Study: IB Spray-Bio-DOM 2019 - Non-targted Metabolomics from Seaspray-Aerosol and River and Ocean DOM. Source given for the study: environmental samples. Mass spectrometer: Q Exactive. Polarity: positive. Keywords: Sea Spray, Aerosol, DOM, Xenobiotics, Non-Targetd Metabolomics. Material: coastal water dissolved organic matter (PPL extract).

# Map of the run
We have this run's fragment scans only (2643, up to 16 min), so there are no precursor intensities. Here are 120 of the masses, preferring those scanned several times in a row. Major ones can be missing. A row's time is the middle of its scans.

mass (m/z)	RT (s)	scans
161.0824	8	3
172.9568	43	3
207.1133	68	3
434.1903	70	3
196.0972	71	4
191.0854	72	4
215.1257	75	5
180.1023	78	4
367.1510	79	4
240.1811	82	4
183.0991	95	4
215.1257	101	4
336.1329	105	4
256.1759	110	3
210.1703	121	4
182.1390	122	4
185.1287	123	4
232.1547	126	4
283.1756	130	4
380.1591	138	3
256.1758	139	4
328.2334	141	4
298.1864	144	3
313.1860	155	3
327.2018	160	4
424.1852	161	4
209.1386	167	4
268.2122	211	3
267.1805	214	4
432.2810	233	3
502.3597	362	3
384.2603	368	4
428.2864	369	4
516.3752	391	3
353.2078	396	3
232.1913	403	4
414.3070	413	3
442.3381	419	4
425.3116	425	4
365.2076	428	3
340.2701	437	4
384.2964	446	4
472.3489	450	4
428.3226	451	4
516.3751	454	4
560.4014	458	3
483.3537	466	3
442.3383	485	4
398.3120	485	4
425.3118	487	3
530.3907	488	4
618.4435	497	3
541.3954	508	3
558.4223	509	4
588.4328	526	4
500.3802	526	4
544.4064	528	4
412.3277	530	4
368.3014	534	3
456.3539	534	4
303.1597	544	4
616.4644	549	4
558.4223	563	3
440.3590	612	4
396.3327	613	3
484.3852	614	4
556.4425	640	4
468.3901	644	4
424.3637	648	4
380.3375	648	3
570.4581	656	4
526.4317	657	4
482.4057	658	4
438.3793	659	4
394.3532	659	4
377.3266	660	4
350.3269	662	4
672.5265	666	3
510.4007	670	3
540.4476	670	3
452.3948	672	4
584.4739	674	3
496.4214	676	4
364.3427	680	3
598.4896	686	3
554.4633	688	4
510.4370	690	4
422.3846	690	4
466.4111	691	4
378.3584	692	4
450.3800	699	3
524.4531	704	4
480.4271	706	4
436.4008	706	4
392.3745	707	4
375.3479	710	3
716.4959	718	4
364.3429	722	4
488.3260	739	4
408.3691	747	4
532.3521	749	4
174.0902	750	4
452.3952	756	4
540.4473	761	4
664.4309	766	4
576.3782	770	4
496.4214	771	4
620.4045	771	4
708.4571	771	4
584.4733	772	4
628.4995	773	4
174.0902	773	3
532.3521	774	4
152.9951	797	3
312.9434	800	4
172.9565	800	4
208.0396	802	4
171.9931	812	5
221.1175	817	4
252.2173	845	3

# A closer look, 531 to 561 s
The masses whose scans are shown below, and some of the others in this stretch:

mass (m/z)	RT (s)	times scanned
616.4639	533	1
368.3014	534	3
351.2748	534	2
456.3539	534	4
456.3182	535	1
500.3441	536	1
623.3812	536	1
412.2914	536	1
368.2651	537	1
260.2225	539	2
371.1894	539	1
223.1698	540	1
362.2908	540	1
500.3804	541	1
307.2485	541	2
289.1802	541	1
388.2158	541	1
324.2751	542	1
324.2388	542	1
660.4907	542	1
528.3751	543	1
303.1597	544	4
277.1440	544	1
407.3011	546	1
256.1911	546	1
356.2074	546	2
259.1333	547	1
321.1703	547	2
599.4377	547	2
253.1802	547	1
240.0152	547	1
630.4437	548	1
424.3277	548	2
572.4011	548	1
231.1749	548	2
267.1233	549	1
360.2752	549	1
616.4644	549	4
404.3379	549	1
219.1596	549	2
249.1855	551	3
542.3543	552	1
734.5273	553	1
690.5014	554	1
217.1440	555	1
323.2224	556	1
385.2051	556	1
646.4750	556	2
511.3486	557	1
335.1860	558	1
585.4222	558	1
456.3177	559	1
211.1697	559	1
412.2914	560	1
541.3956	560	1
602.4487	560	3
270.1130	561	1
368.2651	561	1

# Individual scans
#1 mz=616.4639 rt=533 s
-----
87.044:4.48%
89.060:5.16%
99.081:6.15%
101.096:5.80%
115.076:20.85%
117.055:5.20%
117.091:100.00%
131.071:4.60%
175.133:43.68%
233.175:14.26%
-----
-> PPG (10), CC(O)COC(C)COC(C)COC(C)COC(C)COC(C)COC(C)COC(C)COC(C)COC(C)CO or a close isomer (C30H62O11, [M+NH4]+).
Candidates for C30H62O11 [M+NH4]+, with the chance of each: PPG (10), CC(O)COC(C)COC(C)COC(C)COC(C)COC(C)COC(C)COC(C)COC(C)COC(C)CO: 0.48 | CC(O)COC(C)COC(C)COC(C)COC(C)COCC(C)OCC(C)OCC(C)OCC(C)OCC(C)O: 0.10 | other: 0.42
Peaks: 87.044: C4H7O2+ | 89.060: C4H9O2+ | 99.081: C6H11O+ | 101.096: C6H13O+ | 115.076: C6H11O2+ | 117.055: C5H9O3+ | 117.091: C6H13O2+ | 131.071: C6H11O3+ | 175.133: C9H19O3+ | 233.175: C12H25O4+

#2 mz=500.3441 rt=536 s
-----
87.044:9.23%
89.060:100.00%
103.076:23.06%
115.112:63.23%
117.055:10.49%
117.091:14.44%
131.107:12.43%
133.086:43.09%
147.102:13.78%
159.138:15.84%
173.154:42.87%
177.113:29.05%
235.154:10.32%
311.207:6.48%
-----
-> Likely formula C23H46O10 ([M+NH4]+, ion C23H50NO10+).
Peaks: 87.044: C4H7O2+ | 89.060: C4H9O2+ | 103.076: C5H11O2+ | 115.112: C7H15O+ | 117.055: C5H9O3+ | 117.091: C6H13O2+ | 131.107: C7H15O2+ | 147.102: C7H15O3+ | 159.138: C9H19O2+ | 173.154: C10H21O2+ | 177.113: C8H17O4+ | 235.154: C11H23O5+ | 311.207: C14H31O7+

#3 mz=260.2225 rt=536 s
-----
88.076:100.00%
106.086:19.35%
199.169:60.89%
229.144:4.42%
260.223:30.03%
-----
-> Likely formula C14H29NO3 ([M+H]+, ion C14H30NO3+).
Peaks: 88.076: C4H10NO+ | 106.086: C4H12NO2+ | 199.169: C12H23O2+ | 260.223: C14H30NO3+ (precursor)

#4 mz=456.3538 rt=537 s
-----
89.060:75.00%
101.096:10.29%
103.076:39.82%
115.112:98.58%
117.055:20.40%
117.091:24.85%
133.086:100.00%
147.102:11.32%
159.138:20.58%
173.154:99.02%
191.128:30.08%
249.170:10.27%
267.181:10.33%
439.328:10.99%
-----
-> Likely formula C22H46O8 ([M+NH4]+, ion C22H50NO8+).
Candidates for C22H46O8 [M+NH4]+, with the chance of each: CCCCOCC(C)OCC(C)OCC(C)OCC(C)OCCOCCOCCO (in silico): 0.11 | other: 0.89
Peaks: 89.060: C4H9O2+ | 101.096: C6H13O+ | 103.076: C5H11O2+ | 115.112: C7H15O+ | 117.055: C5H9O3+ | 117.091: C6H13O2+ | 147.102: C7H15O3+ | 159.138: C9H19O2+ | 173.154: C10H21O2+ | 191.128: C9H19O4+ | 249.170: C12H25O5+ | 267.181: C12H27O6+ | 439.328: C22H47O8+

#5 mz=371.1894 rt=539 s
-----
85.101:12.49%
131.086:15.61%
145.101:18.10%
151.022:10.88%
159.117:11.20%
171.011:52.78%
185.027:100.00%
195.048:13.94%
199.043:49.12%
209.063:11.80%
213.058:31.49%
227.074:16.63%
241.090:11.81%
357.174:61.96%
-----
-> Likely formula C19H30O5S ([M+H]+, ion C19H31O5S+).
Peaks: 85.101: C6H13+ | 131.086: C10H11+ | 145.101: C11H13+ | 151.022: C8H7OS+ | 159.117: C12H15+ | 171.011: C7H7O3S+ | 185.027: C8H9O3S+ | 195.048: C10H11O2S+ | 199.043: C9H11O3S+ | 209.063: C11H13O2S+ | 213.058: C10H13O3S+ | 227.074: C11H15O3S+ | 241.090: C12H17O3S+ | 357.174: C18H29O5S+

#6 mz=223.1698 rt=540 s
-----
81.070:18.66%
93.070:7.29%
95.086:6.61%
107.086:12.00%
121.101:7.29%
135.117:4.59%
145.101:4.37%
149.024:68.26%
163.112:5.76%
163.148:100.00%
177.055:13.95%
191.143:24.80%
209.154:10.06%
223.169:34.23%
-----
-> Composition C14H23O2+; not identified further.
Peaks: 81.070: C6H9+ | 93.070: C7H9+ | 95.086: C7H11+ | 107.086: C8H11+ | 121.101: C9H13+ | 135.117: C10H15+ | 145.101: C11H13+ | 163.112: C11H15O+ | 163.148: C12H19+ | 191.143: C13H19O+ | 209.154: C13H21O2+ | 223.169: C14H23O2+ (precursor)

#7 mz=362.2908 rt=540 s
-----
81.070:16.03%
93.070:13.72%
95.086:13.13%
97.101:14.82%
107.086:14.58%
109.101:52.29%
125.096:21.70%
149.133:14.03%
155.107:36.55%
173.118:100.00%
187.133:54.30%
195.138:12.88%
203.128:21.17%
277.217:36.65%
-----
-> Likely formula C19H36O5 ([M+NH4]+, ion C19H40NO5+).
Peaks: 81.070: C6H9+ | 93.070: C7H9+ | 95.086: C7H11+ | 97.101: C7H13+ | 107.086: C8H11+ | 109.101: C8H13+ | 125.096: C8H13O+ | 149.133: C11H17+ | 155.107: C9H15O2+ | 173.118: C9H17O3+ | 187.133: C10H19O3+ | 195.138: C12H19O2+ | 203.128: C10H19O4+ | 277.217: C18H29O2+

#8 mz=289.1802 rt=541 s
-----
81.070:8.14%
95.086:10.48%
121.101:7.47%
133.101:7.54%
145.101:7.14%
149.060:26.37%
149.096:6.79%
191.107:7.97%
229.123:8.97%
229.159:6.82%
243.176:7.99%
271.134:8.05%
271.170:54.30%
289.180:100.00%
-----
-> Composition C18H25O3+; not identified further.
Peaks: 81.070: C6H9+ | 95.086: C7H11+ | 121.101: C9H13+ | 145.101: C11H13+ | 149.060: C9H9O2+ | 149.096: C10H13O+ | 191.107: C12H15O2+ | 229.123: C15H17O2+ | 229.159: C16H21O+ | 243.176: C17H23O+ | 271.170: C18H23O2+ | 289.180: C18H25O3+ (precursor)

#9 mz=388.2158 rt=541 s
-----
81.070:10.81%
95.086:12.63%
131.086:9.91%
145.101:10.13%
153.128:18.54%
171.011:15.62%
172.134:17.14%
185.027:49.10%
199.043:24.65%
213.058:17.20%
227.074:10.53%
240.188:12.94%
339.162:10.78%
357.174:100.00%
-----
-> Comes out with scan 5, and together they fit one molecule, C19H30O5S, as [M+H]+ there and [M+NH4]+ here. So this ion is probably C19H34NO5S+.
Peaks: 81.070: C6H9+ | 95.086: C7H11+ | 131.086: C10H11+ | 145.101: C11H13+ | 153.128: C10H17O+ | 171.011: C7H7O3S+ | 172.134: C9H18NO2+ | 185.027: C8H9O3S+ | 199.043: C9H11O3S+ | 213.058: C10H13O3S+ | 227.074: C11H15O3S+ | 240.188: C18H24+• | 357.174: C18H29O5S+

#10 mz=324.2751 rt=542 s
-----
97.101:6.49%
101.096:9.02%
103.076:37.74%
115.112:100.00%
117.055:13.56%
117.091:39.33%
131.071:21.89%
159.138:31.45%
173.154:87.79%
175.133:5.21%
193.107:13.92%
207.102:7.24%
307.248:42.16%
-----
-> Likely formula C16H34O5 ([M+NH4]+, ion C16H38NO5+).
Candidates for C16H34O5 [M+NH4]+, with the chance of each: 3-[3-[3-(3-butoxypropoxy)propoxy]propoxy]propan-1-ol, CCCCOCCCOCCCOCCCOCCCO: 0.10 | CCCCOCC(C)OCC(C)OCC(C)OCC(C)O: 0.09 | other: 0.81
Peaks: 97.101: C7H13+ | 101.096: C6H13O+ | 103.076: C5H11O2+ | 115.112: C7H15O+ | 117.055: C5H9O3+ | 117.091: C6H13O2+ | 131.071: C6H11O3+ | 159.138: C9H19O2+ | 173.154: C10H21O2+ | 175.133: C9H19O3+ | 307.248: C16H35O5+

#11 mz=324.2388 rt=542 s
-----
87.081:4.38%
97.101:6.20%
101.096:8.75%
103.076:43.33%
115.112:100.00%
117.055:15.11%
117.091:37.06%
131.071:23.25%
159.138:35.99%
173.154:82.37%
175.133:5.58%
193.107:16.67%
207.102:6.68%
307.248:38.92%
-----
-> Likely formula C15H30O6 ([M+NH4]+, ion C15H34NO6+).
Peaks: 87.081: C5H11O+ | 97.101: C7H13+ | 101.096: C6H13O+ | 103.076: C5H11O2+ | 115.112: C7H15O+ | 117.055: C5H9O3+ | 117.091: C6H13O2+ | 131.071: C6H11O3+ | 159.138: C9H19O2+ | 173.154: C10H21O2+ | 175.133: C9H19O3+ | 193.107: C8H17O5+

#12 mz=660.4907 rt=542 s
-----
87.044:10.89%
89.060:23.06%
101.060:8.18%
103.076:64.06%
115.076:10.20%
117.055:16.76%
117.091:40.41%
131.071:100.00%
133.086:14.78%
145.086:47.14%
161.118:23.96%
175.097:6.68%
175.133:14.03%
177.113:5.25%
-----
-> Likely formula C32H66O12 ([M+NH4]+, ion C32H70NO12+).
Peaks: 87.044: C4H7O2+ | 89.060: C4H9O2+ | 101.060: C5H9O2+ | 103.076: C5H11O2+ | 115.076: C6H11O2+ | 117.055: C5H9O3+ | 117.091: C6H13O2+ | 131.071: C6H11O3+ | 145.086: C7H13O3+ | 161.118: C8H17O3+ | 175.097: C8H15O4+ | 175.133: C9H19O3+ | 177.113: C8H17O4+

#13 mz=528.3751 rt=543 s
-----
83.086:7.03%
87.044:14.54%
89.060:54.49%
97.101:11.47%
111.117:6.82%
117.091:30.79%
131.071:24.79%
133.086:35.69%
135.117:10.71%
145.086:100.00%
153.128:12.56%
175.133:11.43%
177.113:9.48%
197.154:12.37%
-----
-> Likely formula C25H50O10 ([M+NH4]+, ion C25H54NO10+).
Peaks: 83.086: C6H11+ | 87.044: C4H7O2+ | 89.060: C4H9O2+ | 97.101: C7H13+ | 111.117: C8H15+ | 117.091: C6H13O2+ | 131.071: C6H11O3+ | 135.117: C10H15+ | 145.086: C7H13O3+ | 153.128: C10H17O+ | 175.133: C9H19O3+ | 177.113: C8H17O4+ | 197.154: C12H21O2+

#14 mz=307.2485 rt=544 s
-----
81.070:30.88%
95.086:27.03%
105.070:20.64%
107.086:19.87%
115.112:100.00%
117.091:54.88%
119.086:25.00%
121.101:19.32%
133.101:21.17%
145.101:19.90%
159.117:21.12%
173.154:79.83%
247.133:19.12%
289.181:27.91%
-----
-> Elutes with scan 10, and the two masses fit one molecule, C16H34O5, as [M+NH4]+ there and [M+H]+ here. The ion is then C16H35O5+.
Candidates for C16H34O5 [M+H]+, with the chance of each: CCCCOCC(C)OCC(C)OCC(C)OCC(C)O: 0.09 | 2-[2-[2-(2-butoxypropoxy)propoxy]propoxy]propan-1-ol, CCCCOC(C)COC(C)COC(C)COC(C)CO: 0.04 | other: 0.87
Peaks: 81.070: C6H9+ | 95.086: C7H11+ | 105.070: C8H9+ | 107.086: C8H11+ | 115.112: C7H15O+ | 117.091: C6H13O2+ | 119.086: C9H11+ | 121.101: C9H13+ | 145.101: C11H13+ | 159.117: C12H15+ | 173.154: C10H21O2+

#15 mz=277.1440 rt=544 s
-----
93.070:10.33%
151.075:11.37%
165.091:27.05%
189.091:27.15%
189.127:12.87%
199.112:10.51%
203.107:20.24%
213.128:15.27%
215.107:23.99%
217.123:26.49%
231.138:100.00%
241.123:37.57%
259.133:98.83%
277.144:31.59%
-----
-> Likely formula C16H20O4 ([M+H]+, ion C16H21O4+).
Candidates, with the chance of each: CC1=C(C)C(=O)C(CCC2(C)CCC(=O)O2)=C(C)C1=O as [M+H]+: 0.21 | CC(=CCC1=C(C)C(=O)C(C)=C(C)C1=O)CCC(=O)O as [M+H]+: 0.16 | Tocopheronic acid, CC1=C(C)C(=O)C(CCC(C)(O)CCC(=O)O)=C(C)C1=O as [M+H-H2O]+: 0.07 | other: 0.56
Peaks: 93.070: C7H9+ | 151.075: C9H11O2+ | 165.091: C10H13O2+ | 189.091: C12H13O2+ | 189.127: C13H17O+ | 199.112: C14H15O+ | 203.107: C13H15O2+ | 213.128: C15H17O+ | 215.107: C14H15O2+ | 217.123: C14H17O2+ | 231.138: C15H19O2+ | 241.123: C16H17O2+ | 259.133: C16H19O3+ | 277.144: C16H21O4+ (precursor)

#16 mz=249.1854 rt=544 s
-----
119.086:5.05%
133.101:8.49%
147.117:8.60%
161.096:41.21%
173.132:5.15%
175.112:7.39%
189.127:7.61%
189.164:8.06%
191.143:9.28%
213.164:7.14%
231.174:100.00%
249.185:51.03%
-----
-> Likely formula C16H24O2 ([M+H]+, ion C16H25O2+).
Candidates for C16H24O2 [M+H]+, with the chance of each: CC1=C2CC3CC(CO)C(C)C2(CC1=O)C3(C)C: 0.13 | CCCC1CCC2=C(CCC3(C)C2=CCC3O)O1: 0.08 | CC1(C)CCCC2(C)C1=CC(=O)C1(C)OCCC21: 0.04 | other: 0.75
Peaks: 119.086: C9H11+ | 147.117: C11H15+ | 161.096: C11H13O+ | 173.132: C13H17+ | 175.112: C12H15O+ | 189.127: C13H17O+ | 189.164: C14H21+ | 191.143: C13H19O+ | 213.164: C16H21+ | 231.174: C16H23O+ | 249.185: C16H25O2+ (precursor)

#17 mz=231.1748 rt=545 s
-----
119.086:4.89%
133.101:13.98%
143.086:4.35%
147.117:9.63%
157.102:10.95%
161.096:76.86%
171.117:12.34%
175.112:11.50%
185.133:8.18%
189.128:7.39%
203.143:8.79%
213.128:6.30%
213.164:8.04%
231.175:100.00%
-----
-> Comes out with scan 16, and the two masses fit one molecule, C16H24O2, as [M+H]+ there and [M+H-H2O]+ here. That would make the ion C16H23O+.
Peaks: 119.086: C9H11+ | 143.086: C11H11+ | 147.117: C11H15+ | 157.102: C12H13+ | 161.096: C11H13O+ | 171.117: C13H15+ | 175.112: C12H15O+ | 185.133: C14H17+ | 189.128: C13H17O+ | 203.143: C14H19O+ | 213.164: C16H21+ | 231.175: C16H23O+ (precursor)

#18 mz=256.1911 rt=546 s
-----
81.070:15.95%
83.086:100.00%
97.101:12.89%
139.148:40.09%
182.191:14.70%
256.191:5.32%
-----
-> Composition C14H26NO3+; not identified further.
Peaks: 81.070: C6H9+ | 83.086: C6H11+ | 97.101: C7H13+ | 139.148: C10H19+ | 182.191: C12H24N+ | 256.191: C14H26NO3+ (precursor)

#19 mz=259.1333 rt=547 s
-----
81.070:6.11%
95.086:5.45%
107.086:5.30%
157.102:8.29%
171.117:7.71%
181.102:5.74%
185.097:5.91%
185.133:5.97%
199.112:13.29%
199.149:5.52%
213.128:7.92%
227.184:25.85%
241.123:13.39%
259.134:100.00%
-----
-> Elutes with scan 15, and the two masses fit one molecule, C16H20O4, as [M+H]+ there and [M+H-H2O]+ here. So this ion is probably C16H19O3+.
Peaks: 81.070: C6H9+ | 95.086: C7H11+ | 107.086: C8H11+ | 157.102: C12H13+ | 171.117: C13H15+ | 181.102: C14H13+ | 185.097: C13H13O+ | 185.133: C14H17+ | 199.112: C14H15O+ | 213.128: C15H17O+ | 241.123: C16H17O2+ | 259.134: C16H19O3+ (precursor)

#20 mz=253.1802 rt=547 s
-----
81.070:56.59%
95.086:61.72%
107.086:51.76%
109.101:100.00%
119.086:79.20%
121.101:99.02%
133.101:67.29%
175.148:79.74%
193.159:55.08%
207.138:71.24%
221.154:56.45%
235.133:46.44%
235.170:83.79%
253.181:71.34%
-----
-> Likely formula C15H24O3 ([M+H]+, ion C15H25O3+).
Candidates for C15H24O3 [M+H]+, with the chance of each: tricinonoic acid, C=C(C=CC(CCC(C)=O)C(C)C)CCC(=O)O: 0.15 | 7-methylidene-10-oxo-4-propan-2-ylundec-5-enoic acid, C=C(C=CC(CCC(=O)O)C(C)C)CCC(C)=O: 0.08 | other: 0.77
Peaks: 81.070: C6H9+ | 95.086: C7H11+ | 107.086: C8H11+ | 109.101: C8H13+ | 119.086: C9H11+ | 121.101: C9H13+ | 175.148: C13H19+ | 193.159: C13H21O+ | 207.138: C13H19O2+ | 221.154: C14H21O2+ | 235.170: C15H23O2+ | 253.181: C15H25O3+ (precursor)

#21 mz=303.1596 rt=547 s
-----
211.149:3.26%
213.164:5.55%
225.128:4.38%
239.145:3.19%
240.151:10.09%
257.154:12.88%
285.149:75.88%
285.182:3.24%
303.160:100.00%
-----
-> Composition C18H23O4+; not identified further.
Peaks: 211.149: C16H19+ | 213.164: C16H21+ | 225.128: C16H17O+ | 240.151: C17H20O+• | 257.154: C17H21O2+ | 285.149: C18H21O3+ | 303.160: C18H23O4+ (precursor)

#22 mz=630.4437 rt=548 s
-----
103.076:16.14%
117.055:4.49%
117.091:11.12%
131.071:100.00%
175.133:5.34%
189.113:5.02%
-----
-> Likely formula C30H60O12 ([M+NH4]+, ion C30H64NO12+).
Candidates for C30H60O12 [M+NH4]+, with the chance of each: CC(O)COC(C)COC(C)COC(C)COC(C)COC(C)COC(C)COC(C)COC(C)COC(C)C(=O)O (in silico): 0.09 | CC(O)COC(C)COC(C)COC(C)COC(C)COC(C)COC(C)COC(C)COC(C)COCCC(=O)O: 0.06 | other: 0.85
Peaks: 103.076: C5H11O2+ | 117.055: C5H9O3+ | 117.091: C6H13O2+ | 131.071: C6H11O3+ | 175.133: C9H19O3+ | 189.113: C9H17O4+

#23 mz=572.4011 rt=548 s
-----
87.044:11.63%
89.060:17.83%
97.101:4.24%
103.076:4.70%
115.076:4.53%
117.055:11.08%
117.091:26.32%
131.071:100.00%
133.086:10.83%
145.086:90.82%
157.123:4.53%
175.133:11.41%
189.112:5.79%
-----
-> Likely formula C27H54O11 ([M+NH4]+, ion C27H58NO11+).
Peaks: 87.044: C4H7O2+ | 89.060: C4H9O2+ | 97.101: C7H13+ | 103.076: C5H11O2+ | 115.076: C6H11O2+ | 117.055: C5H9O3+ | 117.091: C6H13O2+ | 131.071: C6H11O3+ | 145.086: C7H13O3+ | 157.123: C9H17O2+ | 175.133: C9H19O3+ | 189.112: C9H17O4+

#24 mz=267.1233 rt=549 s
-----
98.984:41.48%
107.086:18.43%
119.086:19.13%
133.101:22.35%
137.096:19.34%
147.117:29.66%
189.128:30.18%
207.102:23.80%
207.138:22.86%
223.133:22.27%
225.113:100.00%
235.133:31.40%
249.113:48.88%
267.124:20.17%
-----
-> Composition C14H19O5+; not identified further.
Peaks: 107.086: C8H11+ | 119.086: C9H11+ | 137.096: C9H13O+ | 147.117: C11H15+ | 189.128: C13H17O+ | 207.102: C12H15O3+ | 223.133: C13H19O3+ | 225.113: C12H17O4+ | 249.113: C14H17O4+ | 267.124: C14H19O5+ (precursor)

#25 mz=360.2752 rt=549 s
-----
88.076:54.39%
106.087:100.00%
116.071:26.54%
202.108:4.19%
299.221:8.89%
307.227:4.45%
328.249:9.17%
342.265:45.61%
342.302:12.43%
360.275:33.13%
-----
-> Likely formula C19H37NO5 ([M+H]+, ion C19H38NO5+).
Peaks: 88.076: C4H10NO+ | 106.087: C4H12NO2+ | 116.071: C5H10NO2+ | 202.108: C9H16NO4+ | 307.227: C19H31O3+ | 328.249: C18H34NO4+ | 342.265: C19H36NO4+ | 360.275: C19H38NO5+ (precursor)

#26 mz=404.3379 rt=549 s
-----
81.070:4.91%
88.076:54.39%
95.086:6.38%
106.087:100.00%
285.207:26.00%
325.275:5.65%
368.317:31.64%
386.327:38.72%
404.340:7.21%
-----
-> Likely formula C22H45NO5 ([M+H]+, ion C22H46NO5+).
Candidates for C22H45NO5 [M+H]+, with the chance of each: CCCCCCCCC(O)C(O)CCCCCCCC(=O)N(CCO)CCO (in silico): 0.15 | other: 0.85
Peaks: 81.070: C6H9+ | 88.076: C4H10NO+ | 95.086: C7H11+ | 106.087: C4H12NO2+ | 325.275: C20H37O3+ | 368.317: C22H42NO3+ | 386.327: C22H44NO4+ | 404.340: C22H46NO5+ (precursor)

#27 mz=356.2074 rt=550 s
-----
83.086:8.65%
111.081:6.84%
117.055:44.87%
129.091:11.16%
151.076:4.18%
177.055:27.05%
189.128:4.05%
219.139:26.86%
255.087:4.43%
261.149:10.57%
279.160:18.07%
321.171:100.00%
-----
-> Composition C18H30NO6+; not identified further.
Peaks: 83.086: C6H11+ | 111.081: C7H11O+ | 117.055: C5H9O3+ | 129.091: C7H13O2+ | 151.076: C9H11O2+ | 177.055: C10H9O3+ | 189.128: C13H17O+ | 219.139: C14H19O2+ | 255.087: C12H15O6+ | 261.149: C16H21O3+ | 279.160: C16H23O4+ | 321.171: C18H25O5+

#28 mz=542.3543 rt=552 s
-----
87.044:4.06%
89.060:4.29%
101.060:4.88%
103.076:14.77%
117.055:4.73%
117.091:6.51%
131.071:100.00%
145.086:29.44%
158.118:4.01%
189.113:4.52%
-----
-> Likely formula C25H48O11 ([M+NH4]+, ion C25H52NO11+).
Peaks: 87.044: C4H7O2+ | 89.060: C4H9O2+ | 101.060: C5H9O2+ | 103.076: C5H11O2+ | 117.055: C5H9O3+ | 117.091: C6H13O2+ | 131.071: C6H11O3+ | 145.086: C7H13O3+ | 158.118: C8H16NO2+ | 189.113: C9H17O4+

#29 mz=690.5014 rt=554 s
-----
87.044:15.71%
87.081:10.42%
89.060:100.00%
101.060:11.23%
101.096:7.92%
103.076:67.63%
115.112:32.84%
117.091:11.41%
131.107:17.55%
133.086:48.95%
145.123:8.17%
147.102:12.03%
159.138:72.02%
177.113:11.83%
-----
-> Likely formula C33H68O13 ([M+NH4]+, ion C33H72NO13+).
Peaks: 87.044: C4H7O2+ | 87.081: C5H11O+ | 89.060: C4H9O2+ | 101.060: C5H9O2+ | 101.096: C6H13O+ | 103.076: C5H11O2+ | 115.112: C7H15O+ | 117.091: C6H13O2+ | 131.107: C7H15O2+ | 145.123: C8H17O2+ | 147.102: C7H15O3+ | 159.138: C9H19O2+ | 177.113: C8H17O4+

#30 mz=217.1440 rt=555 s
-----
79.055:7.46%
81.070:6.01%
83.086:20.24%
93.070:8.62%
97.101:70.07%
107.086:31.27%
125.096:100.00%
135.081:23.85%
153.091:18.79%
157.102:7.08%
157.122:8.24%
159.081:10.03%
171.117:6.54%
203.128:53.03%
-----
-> Likely formula C11H20O4 ([M+H]+, ion C11H21O4+).
Candidates for C11H20O4 [M+H]+, with the chance of each: Dimethyl azelate, COC(=O)CCCCCCCC(=O)OC: 0.57 | 10-Methoxy-10-oxodecanoic acid, COC(=O)CCCCCCCCC(=O)O: 0.04 | other: 0.39
Peaks: 79.055: C6H7+ | 81.070: C6H9+ | 83.086: C6H11+ | 93.070: C7H9+ | 97.101: C7H13+ | 107.086: C8H11+ | 125.096: C8H13O+ | 135.081: C9H11O+ | 153.091: C9H13O2+ | 157.122: C9H17O2+ | 203.128: C10H19O4+

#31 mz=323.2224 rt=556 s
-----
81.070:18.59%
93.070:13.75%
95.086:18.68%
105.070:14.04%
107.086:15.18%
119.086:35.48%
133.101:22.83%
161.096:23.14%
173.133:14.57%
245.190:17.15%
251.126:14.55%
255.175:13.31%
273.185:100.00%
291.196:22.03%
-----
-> Composition C19H31O4+; not identified further.
Peaks: 81.070: C6H9+ | 93.070: C7H9+ | 95.086: C7H11+ | 105.070: C8H9+ | 107.086: C8H11+ | 119.086: C9H11+ | 161.096: C11H13O+ | 173.133: C13H17+ | 245.190: C17H25O+ | 255.175: C18H23O+ | 273.185: C18H25O2+ | 291.196: C18H27O3+

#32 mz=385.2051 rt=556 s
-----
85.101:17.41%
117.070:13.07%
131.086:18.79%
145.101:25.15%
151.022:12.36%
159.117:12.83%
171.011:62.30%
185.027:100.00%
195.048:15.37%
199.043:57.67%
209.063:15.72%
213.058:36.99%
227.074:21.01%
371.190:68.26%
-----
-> Likely formula C20H32O5S ([M+H]+, ion C20H33O5S+).
Peaks: 85.101: C6H13+ | 117.070: C9H9+ | 131.086: C10H11+ | 145.101: C11H13+ | 151.022: C8H7OS+ | 159.117: C12H15+ | 171.011: C7H7O3S+ | 185.027: C8H9O3S+ | 195.048: C10H11O2S+ | 199.043: C9H11O3S+ | 209.063: C11H13O2S+ | 213.058: C10H13O3S+ | 227.074: C11H15O3S+ | 371.190: C19H31O5S+

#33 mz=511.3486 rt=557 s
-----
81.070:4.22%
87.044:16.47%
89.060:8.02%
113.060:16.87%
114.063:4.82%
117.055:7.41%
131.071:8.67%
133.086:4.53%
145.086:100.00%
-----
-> Tentative composition C25H51O10+. This ion alone may not settle the call.
Peaks: 81.070: C6H9+ | 87.044: C4H7O2+ | 89.060: C4H9O2+ | 113.060: C6H9O2+ | 117.055: C5H9O3+ | 131.071: C6H11O3+ | 145.086: C7H13O3+

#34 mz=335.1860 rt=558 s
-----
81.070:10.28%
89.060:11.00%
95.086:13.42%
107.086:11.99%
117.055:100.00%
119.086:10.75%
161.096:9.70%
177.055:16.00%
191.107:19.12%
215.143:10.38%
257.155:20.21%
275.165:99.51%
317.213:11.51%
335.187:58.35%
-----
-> Composition C19H27O5+; not identified further.
Peaks: 81.070: C6H9+ | 95.086: C7H11+ | 107.086: C8H11+ | 117.055: C5H9O3+ | 119.086: C9H11+ | 161.096: C11H13O+ | 177.055: C10H9O3+ | 191.107: C12H15O2+ | 215.143: C15H19O+ | 257.155: C17H21O2+ | 275.165: C17H23O3+ | 335.187: C19H27O5+ (precursor)

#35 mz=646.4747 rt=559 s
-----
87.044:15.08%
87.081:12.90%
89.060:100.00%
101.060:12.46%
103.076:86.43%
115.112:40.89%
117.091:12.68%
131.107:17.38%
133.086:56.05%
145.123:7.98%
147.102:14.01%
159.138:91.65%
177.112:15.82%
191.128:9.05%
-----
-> Likely formula C31H64O12 ([M+NH4]+, ion C31H68NO12+).
Peaks: 87.044: C4H7O2+ | 87.081: C5H11O+ | 89.060: C4H9O2+ | 101.060: C5H9O2+ | 103.076: C5H11O2+ | 115.112: C7H15O+ | 117.091: C6H13O2+ | 131.107: C7H15O2+ | 145.123: C8H17O2+ | 147.102: C7H15O3+ | 159.138: C9H19O2+ | 177.112: C8H17O4+ | 191.128: C9H19O4+

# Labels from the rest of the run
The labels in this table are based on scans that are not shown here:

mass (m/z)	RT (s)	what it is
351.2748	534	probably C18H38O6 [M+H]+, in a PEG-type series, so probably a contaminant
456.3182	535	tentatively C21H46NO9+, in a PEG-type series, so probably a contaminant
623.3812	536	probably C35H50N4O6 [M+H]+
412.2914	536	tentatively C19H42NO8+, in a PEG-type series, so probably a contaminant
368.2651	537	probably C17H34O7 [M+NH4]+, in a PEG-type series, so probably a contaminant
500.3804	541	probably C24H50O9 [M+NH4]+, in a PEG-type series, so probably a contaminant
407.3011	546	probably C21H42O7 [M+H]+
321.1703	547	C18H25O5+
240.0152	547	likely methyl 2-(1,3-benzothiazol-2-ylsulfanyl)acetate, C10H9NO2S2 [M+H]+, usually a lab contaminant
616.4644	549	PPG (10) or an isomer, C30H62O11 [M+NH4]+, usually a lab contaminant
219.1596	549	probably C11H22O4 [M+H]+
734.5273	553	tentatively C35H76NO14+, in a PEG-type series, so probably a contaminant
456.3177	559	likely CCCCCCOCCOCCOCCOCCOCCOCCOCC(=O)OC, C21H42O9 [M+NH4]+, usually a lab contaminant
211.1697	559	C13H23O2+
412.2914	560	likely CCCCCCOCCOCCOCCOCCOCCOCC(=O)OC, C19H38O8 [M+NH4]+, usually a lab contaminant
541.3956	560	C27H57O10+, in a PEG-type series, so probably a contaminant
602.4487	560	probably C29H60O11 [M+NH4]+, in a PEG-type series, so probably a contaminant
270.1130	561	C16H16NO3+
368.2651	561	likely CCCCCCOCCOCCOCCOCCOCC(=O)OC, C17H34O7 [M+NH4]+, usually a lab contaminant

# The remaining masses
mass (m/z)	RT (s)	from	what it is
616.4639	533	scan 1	PPG (10) or an isomer, C30H62O11 [M+NH4]+, usually a lab contaminant
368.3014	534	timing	probably [M+NH4]+ of the molecule that gives 351.2748 (C18H38O6), in a PEG-type series, so probably a contaminant
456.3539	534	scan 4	probably C22H46O8 [M+NH4]+, in a PEG-type series, so probably a contaminant
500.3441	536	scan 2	probably C23H46O10 [M+NH4]+, in a PEG-type series, so probably a contaminant
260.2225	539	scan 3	probably C14H29NO3 [M+H]+
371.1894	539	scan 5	probably C19H30O5S [M+H]+
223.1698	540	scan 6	C14H23O2+
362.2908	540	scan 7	probably C19H36O5 [M+NH4]+
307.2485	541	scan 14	probably C16H34O5 [M+H]+, in a PEG-type series, so probably a contaminant
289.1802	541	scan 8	C18H25O3+
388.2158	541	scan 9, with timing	probably [M+NH4]+ of the molecule that gives 371.1894 (C19H30O5S)
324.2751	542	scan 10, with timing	probably [M+NH4]+ of the molecule that gives 307.2485 (C16H34O5), in a PEG-type series, so probably a contaminant
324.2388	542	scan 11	probably C15H30O6 [M+NH4]+, in a PEG-type series, so probably a contaminant
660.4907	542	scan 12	probably C32H66O12 [M+NH4]+
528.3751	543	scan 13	probably C25H50O10 [M+NH4]+
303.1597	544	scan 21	C18H23O4+
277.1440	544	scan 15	probably C16H20O4 [M+H]+
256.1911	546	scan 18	C14H26NO3+
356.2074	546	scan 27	C18H30NO6+, in a PEG-type series, so probably a contaminant
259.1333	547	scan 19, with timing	probably [M+H-H2O]+ of the molecule that gives 277.1440 (C16H20O4)
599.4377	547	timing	probably [M+H]+ of the molecule that gives 616.4644 (PPG (10) or an isomer), usually a lab contaminant
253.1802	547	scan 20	probably C15H24O3 [M+H]+
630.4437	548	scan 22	probably C30H60O12 [M+NH4]+
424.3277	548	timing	probably [M+NH4]+ of the molecule that gives 407.3011 (C21H42O7)
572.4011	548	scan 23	probably C27H54O11 [M+NH4]+
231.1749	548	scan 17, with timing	probably [M+H-H2O]+ of the molecule that gives 249.1855 (C16H24O2)
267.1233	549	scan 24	C14H19O5+
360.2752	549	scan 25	probably C19H37NO5 [M+H]+
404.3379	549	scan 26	probably C22H45NO5 [M+H]+
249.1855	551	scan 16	probably C16H24O2 [M+H]+
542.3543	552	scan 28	probably C25H48O11 [M+NH4]+
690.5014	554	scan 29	probably C33H68O13 [M+NH4]+, in a PEG-type series, so probably a contaminant
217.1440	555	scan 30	probably C11H20O4 [M+H]+
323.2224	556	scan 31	C19H31O4+
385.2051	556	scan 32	probably C20H32O5S [M+H]+
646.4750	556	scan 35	probably C31H64O12 [M+NH4]+, in a PEG-type series, so probably a contaminant
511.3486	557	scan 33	tentatively C25H51O10+
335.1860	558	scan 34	C19H27O5+
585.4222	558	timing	probably [M+H]+ of the molecule that gives 602.4487 (C29H60O11), in a PEG-type series, so probably a contaminant

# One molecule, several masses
- At 534 s, 2 masses probably come from one molecule, C18H38O6, in a PEG-type series, so probably a contaminant: 351.2748 [M+H]+ and 368.3014 [M+NH4]+.
- At 539 s, 2 masses probably come from one molecule, C19H30O5S: 371.1894 [M+H]+ and 388.2158 [M+NH4]+.
- At 541 s, 2 masses probably come from one molecule, C16H34O5, in a PEG-type series, so probably a contaminant: 307.2485 [M+H]+ and 324.2751 [M+NH4]+.
- At 544 s, 2 masses probably come from one molecule, C16H20O4: 277.1440 [M+H]+ and 259.1333 [M+H-H2O]+.
- At 546 s, 2 masses probably come from one molecule, C21H42O7: 407.3011 [M+H]+ and 424.3277 [M+NH4]+.
- At 549 s, 2 masses probably come from one molecule, PPG (10) or an isomer (C30H62O11), usually a lab contaminant: 616.4644 [M+NH4]+ and 599.4377 [M+H]+.
- At 551 s, 2 masses probably come from one molecule, C16H24O2: 249.1855 [M+H]+ and 231.1749 [M+H-H2O]+.
- At 560 s, 2 masses probably come from one molecule, C29H60O11, in a PEG-type series, so probably a contaminant: 602.4487 [M+NH4]+ and 585.4222 [M+H]+.